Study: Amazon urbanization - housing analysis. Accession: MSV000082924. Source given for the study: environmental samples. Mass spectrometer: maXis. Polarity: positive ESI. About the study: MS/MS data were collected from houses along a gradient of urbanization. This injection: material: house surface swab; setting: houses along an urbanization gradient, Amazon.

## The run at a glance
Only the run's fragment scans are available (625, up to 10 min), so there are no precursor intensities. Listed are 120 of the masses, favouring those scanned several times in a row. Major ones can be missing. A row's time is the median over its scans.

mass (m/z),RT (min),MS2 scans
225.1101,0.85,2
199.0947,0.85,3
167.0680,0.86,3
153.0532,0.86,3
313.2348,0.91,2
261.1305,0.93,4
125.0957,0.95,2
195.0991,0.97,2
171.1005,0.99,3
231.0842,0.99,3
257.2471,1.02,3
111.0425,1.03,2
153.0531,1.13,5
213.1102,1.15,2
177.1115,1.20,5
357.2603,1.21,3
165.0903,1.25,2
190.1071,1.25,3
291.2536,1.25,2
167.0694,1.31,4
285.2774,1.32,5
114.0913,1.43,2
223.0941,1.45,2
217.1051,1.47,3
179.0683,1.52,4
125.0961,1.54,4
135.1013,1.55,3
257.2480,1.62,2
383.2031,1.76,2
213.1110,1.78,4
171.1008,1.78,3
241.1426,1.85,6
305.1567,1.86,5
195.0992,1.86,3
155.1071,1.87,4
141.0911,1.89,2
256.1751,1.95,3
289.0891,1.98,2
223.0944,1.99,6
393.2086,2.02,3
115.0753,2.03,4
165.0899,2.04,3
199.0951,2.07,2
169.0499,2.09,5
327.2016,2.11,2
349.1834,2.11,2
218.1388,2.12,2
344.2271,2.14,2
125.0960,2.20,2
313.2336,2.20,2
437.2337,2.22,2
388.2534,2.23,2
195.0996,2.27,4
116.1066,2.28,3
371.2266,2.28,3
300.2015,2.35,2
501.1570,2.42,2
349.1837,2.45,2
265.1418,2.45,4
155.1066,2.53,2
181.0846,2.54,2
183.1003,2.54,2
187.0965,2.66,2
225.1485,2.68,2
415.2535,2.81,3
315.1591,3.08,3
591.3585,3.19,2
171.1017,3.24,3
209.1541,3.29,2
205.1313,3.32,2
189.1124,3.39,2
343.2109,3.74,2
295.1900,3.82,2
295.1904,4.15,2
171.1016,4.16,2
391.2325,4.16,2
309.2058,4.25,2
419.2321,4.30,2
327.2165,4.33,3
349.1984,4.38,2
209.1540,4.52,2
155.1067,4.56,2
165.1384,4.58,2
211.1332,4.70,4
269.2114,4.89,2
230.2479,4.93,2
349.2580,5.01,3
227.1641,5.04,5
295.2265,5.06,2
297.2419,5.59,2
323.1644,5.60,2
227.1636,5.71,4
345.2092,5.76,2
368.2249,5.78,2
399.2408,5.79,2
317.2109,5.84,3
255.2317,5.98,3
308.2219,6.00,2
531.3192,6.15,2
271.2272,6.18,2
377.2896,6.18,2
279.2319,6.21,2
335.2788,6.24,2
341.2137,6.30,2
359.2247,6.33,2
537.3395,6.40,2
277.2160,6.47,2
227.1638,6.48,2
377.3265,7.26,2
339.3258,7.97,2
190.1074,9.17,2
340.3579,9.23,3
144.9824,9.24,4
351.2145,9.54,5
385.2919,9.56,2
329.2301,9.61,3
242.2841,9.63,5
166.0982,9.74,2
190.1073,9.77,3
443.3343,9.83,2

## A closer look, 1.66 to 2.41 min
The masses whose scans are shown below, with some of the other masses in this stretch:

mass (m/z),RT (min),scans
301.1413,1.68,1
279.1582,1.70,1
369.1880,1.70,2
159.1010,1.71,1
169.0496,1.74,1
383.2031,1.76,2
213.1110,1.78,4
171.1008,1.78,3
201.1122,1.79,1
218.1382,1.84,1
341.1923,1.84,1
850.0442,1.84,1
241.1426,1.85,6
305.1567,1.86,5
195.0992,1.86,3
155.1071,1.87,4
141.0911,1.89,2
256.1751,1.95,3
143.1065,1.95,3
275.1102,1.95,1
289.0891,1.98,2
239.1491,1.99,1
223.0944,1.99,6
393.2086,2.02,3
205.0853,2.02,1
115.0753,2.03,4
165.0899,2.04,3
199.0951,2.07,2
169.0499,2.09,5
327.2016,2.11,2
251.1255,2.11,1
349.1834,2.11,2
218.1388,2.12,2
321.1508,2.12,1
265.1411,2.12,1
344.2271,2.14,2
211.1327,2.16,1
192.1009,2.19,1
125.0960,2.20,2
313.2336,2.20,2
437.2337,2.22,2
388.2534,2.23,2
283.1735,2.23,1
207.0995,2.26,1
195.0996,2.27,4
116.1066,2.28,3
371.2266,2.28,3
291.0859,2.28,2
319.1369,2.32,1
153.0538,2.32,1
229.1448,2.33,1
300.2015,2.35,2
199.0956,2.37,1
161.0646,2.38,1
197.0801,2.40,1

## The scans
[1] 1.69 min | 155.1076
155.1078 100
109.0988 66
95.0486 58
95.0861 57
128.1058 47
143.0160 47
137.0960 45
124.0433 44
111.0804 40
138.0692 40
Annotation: Composition C9H15O2+; not identified further.

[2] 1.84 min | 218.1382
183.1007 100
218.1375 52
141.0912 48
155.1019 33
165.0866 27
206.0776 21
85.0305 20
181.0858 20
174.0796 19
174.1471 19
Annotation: Composition C10H20NO4+; not identified further.

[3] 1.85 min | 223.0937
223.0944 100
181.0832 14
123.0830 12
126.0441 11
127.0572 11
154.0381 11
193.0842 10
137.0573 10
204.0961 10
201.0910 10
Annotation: Ion formula probably C10H16NaO4+. Another ion of the same compound would help confirm this.

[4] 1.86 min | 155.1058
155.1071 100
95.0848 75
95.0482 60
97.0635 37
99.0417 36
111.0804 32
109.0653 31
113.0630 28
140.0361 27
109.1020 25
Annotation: Composition C9H15O2+; not identified further.

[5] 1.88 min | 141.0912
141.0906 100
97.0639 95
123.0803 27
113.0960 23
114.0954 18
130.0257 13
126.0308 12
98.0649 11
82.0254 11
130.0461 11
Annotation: Composition C8H13O2+; not identified further.
Peak formulas, by exact mass: m/z 97.0639 C6H9O+; m/z 113.0960 C7H13O+; m/z 123.0803 C8H11O+; m/z 141.0906 C8H13O2+ (precursor)

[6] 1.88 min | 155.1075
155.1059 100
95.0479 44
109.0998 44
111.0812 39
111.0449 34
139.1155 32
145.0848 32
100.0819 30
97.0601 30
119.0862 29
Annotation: Composition C9H15O2+; not identified further.

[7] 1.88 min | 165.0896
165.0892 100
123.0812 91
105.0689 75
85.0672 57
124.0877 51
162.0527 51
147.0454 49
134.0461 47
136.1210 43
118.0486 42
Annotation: Composition C8H14NaO2+; not identified further. Another ion of the same compound would help confirm this. Some main peaks are unassigned, so the spectrum may be mixed.

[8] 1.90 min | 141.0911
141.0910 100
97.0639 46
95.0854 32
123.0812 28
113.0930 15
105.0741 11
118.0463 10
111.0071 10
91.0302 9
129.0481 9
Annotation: Composition C8H13O2+; not identified further.

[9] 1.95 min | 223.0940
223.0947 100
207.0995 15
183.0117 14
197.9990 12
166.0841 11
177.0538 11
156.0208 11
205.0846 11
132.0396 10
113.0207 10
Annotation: Ion formula probably C10H16NaO4+. Another ion of the same compound would help confirm this.

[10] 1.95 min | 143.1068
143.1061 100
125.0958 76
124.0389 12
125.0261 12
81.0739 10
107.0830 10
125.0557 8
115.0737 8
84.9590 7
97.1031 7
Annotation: Ion C8H15O2+, likely [M+H]+ of C8H14O2; structure open.
Peak formulas, by exact mass: m/z 125.0958 C8H13O+; m/z 143.1061 C8H15O2+ (precursor)
Ranked candidates for C8H14O2 [M+H]+: CCCC1CCCC(=O)O1: 0.11; 6,7-dimethyloxepan-2-one, CC1CCCC(=O)OC1C: 0.08; 3-Butyldihydrofuran-2(3H)-one, CCCCC1CCOC1=O: 0.06; none of these: 0.75

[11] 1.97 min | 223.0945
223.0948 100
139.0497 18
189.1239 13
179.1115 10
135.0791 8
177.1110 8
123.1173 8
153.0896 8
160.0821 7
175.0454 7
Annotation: Ion formula probably C10H16NaO4+. Another ion of the same compound would help confirm this.

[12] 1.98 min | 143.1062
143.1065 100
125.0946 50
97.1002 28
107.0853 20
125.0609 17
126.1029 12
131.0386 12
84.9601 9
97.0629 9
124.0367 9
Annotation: Ion C8H15O2+, likely [M+H]+ of C8H14O2; structure open.

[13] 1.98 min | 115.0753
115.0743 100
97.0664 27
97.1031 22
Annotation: Composition C6H11O2+; not identified further. A better scan would help confirm this.

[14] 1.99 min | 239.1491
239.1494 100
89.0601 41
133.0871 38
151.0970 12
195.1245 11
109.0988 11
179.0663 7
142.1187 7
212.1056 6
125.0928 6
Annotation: Ion formula probably C10H23O6+.

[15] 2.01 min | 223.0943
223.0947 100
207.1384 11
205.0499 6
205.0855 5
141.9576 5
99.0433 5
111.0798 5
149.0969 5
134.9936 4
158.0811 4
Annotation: Ion formula probably C10H16NaO4+. Another ion of the same compound would help confirm this.

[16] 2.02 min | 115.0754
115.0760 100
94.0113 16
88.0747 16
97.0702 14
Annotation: Ion formula probably C6H11O2+.

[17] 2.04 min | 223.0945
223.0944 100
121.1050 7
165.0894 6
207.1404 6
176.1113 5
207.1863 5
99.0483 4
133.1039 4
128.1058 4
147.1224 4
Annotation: Ion formula probably C10H16NaO4+. Another ion of the same compound would help confirm this.

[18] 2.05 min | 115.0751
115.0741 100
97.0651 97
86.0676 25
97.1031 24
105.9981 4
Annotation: Ion C6H11O2+, likely [M+H]+ of C6H10O2; structure open.
Peak formulas, by exact mass: m/z 97.0651 C6H9O+; m/z 115.0741 C6H11O2+ (precursor)
Ranked candidates for C6H10O2 [M+H]+: Gamma-Caprolactone, CCC1CCC(=O)O1: 0.26; none of these: 0.74

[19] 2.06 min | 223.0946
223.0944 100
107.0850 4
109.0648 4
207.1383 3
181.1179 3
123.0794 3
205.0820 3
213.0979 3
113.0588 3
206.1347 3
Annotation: Composition C10H16NaO4+; not identified further. Another ion of the same compound would help confirm this.

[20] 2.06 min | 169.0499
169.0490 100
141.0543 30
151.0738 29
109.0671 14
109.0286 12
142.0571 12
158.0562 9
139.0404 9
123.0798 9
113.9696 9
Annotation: Ion formula probably C8H9O4+.

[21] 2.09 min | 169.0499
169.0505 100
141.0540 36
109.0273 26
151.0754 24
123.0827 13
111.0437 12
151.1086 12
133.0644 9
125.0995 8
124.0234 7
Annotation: Composition C8H9O4+; not identified further.

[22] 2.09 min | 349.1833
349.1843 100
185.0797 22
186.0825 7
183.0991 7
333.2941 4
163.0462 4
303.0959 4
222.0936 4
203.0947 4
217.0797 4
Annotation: Ion formula probably C14H30NaO8+. Another ion of the same compound would help confirm this.

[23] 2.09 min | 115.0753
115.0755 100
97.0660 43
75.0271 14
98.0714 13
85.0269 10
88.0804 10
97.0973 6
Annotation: Composition C6H11O2+; not identified further. A better scan would help confirm this.

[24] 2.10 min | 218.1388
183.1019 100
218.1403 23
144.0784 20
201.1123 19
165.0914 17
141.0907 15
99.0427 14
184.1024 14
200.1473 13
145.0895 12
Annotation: Composition C10H20NO4+; not identified further.
Peak formulas, by exact mass: m/z 99.0427 C5H7O2+; m/z 141.0907 C8H13O2+; m/z 165.0914 C10H13O2+; m/z 183.1019 C10H15O3+; m/z 201.1123 C10H17O4+; m/z 218.1403 C10H20NO4+ (precursor)

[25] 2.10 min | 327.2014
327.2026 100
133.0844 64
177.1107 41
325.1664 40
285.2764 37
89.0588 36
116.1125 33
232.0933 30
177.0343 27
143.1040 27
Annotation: Ion formula probably C14H31O8+. Some main peaks are unassigned, so the spectrum may be mixed.

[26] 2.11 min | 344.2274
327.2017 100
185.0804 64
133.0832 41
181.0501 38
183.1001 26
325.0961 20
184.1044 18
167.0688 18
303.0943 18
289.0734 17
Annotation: Ion formula probably C14H34NO8+. Another ion of the same compound would help confirm this. Some main peaks are unassigned, so the spectrum may be mixed.

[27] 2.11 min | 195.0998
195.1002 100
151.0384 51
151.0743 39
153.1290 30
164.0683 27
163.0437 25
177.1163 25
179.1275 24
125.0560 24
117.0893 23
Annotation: Composition C11H15O3+; not identified further. Possibly formed in the source. Some main peaks are unassigned, so the spectrum may be mixed.

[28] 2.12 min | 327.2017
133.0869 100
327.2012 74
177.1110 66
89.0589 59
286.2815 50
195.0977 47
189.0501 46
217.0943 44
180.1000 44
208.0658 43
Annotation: Tentatively heptaethylene glycol, OCCOCCOCCOCCOCCOCCOCCO (C14H30O8, [M+H]+). Some main peaks are unassigned, so the spectrum may be mixed.

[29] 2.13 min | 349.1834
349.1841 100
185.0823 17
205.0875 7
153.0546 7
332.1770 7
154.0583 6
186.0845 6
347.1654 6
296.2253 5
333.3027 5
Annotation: Appears at about the same time as scan 28, and together they fit one molecule, C14H30O8, as [M+H]+ there and [M+Na]+ here. The ion is then C14H30NaO8+.

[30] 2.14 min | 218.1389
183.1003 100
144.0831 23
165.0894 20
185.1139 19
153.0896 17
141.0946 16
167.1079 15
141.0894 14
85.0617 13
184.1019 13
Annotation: Ion formula probably C10H20NO4+.

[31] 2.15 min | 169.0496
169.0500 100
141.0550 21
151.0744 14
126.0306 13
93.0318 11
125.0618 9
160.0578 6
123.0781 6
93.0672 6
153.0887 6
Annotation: Composition C8H9O4+; not identified further.

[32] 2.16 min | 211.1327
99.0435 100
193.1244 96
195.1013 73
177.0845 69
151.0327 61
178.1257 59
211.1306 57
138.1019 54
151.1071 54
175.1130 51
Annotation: Composition C12H19O3+; not identified further. Some main peaks are unassigned, so the spectrum may be mixed.

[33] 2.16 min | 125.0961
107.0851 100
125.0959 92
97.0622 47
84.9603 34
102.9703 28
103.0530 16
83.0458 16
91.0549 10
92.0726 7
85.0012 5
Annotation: Ion C8H13O+, likely [M+H]+ of C8H12O; structure open.

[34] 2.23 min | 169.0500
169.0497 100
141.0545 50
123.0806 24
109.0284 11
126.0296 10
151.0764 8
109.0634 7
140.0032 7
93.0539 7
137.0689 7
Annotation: Ion formula probably C8H9O4+.

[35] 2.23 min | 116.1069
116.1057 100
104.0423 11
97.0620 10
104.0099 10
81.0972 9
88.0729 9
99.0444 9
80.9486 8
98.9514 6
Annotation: Ion formula probably C6H14NO+.

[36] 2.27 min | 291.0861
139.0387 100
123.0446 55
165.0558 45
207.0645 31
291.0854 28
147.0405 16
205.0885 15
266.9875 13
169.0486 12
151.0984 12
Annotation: Composition C15H15O6+; not identified further. Likely class: Flavonoids.
Peak formulas, by exact mass: m/z 123.0446 C7H7O2+; m/z 139.0387 C7H7O3+; m/z 165.0558 C9H9O3+; m/z 169.0486 C8H9O4+; m/z 207.0645 C11H11O4+; m/z 291.0854 C15H15O6+ (precursor)
Ranked candidates for C15H14O6 [M+H]+: epicatechin, Oc1cc(O)c2c(c1)OC(c1ccc(O)c(O)c1)C(O)C2: 0.32; 3`,4,4`,5,7-Pentahydroxyflavan, Oc1cc(O)c2c(c1)OC(c1ccc(O)c(O)c1)CC2O: 0.05; 2-(2,3-dihydroxyphenyl)-3,4-dihydro-2H-chromene-3,5,7-triol, Oc1cc(O)c2c(c1)OC(c1cccc(O)c1O)C(O)C2: 0.04; none of these: 0.59

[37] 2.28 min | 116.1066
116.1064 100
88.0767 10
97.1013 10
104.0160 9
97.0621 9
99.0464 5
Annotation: Ion formula probably C6H14NO+.

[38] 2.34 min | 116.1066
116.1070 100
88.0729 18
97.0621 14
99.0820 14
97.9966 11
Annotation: Ion formula probably C6H14NO+. A better scan would help confirm this.

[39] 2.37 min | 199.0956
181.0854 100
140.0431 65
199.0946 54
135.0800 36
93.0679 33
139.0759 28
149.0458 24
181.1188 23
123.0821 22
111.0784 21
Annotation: Ion formula probably C10H15O4+. Some main peaks are unassigned, so the spectrum may be mixed.

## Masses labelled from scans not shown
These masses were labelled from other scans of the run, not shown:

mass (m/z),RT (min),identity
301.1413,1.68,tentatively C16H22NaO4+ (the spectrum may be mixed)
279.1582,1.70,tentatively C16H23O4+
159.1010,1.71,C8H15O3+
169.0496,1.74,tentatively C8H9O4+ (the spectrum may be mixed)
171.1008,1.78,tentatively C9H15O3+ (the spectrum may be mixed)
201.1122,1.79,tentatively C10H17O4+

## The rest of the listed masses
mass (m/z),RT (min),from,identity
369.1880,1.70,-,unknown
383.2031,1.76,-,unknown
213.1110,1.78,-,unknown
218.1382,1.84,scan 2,probably C10H20NO4+
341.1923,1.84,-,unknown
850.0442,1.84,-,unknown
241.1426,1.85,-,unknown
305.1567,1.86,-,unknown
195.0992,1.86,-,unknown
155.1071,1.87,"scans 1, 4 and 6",probably C9H15O2+
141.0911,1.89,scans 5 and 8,C8H13O2+
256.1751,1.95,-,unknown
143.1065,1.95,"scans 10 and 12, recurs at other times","probably C8H14O2 [M+H]+ (perhaps background, or a peak's tail)"
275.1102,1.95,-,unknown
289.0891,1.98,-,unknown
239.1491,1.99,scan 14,tentatively C10H23O6+
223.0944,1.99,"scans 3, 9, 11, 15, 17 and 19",tentatively C10H16NaO4+
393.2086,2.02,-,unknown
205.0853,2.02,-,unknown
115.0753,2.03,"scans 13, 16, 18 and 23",probably C6H10O2 [M+H]+
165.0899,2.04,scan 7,probably C8H14NaO2+ (the spectrum may be mixed)
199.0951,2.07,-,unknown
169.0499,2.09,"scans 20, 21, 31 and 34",tentatively C8H9O4+
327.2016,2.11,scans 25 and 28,"tentatively heptaethylene glycol, C14H30O8 [M+H]+ (the spectrum may be mixed), usually a lab contaminant"
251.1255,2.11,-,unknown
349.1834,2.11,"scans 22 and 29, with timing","probably [M+Na]+ of the molecule that gives 327.2016 (tentatively heptaethylene glycol), usually a lab contaminant"
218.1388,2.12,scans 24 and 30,C10H20NO4+
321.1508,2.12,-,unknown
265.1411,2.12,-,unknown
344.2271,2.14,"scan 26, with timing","probably [M+NH4]+ of the molecule that gives 327.2016 (tentatively heptaethylene glycol), usually a lab contaminant"
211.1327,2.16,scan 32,probably C12H19O3+ (the spectrum may be mixed)
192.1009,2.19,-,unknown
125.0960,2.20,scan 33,probably C8H12O [M+H]+
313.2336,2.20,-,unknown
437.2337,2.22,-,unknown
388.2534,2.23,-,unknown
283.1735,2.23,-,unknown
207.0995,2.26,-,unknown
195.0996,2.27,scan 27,probably C11H15O3+ (the spectrum may be mixed)
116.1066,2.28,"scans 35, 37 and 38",tentatively C6H14NO+
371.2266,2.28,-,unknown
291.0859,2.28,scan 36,C15H15O6+
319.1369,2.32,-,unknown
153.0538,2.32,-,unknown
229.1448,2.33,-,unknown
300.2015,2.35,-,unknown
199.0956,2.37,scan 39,tentatively C10H15O4+ (the spectrum may be mixed)
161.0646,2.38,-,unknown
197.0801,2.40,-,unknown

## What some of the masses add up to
- At 2.11 min, 3 masses probably come from one molecule, tentatively heptaethylene glycol (C14H30O8), usually a lab contaminant: 327.2016 [M+H]+, 349.1834 [M+Na]+ and 344.2271 [M+NH4]+.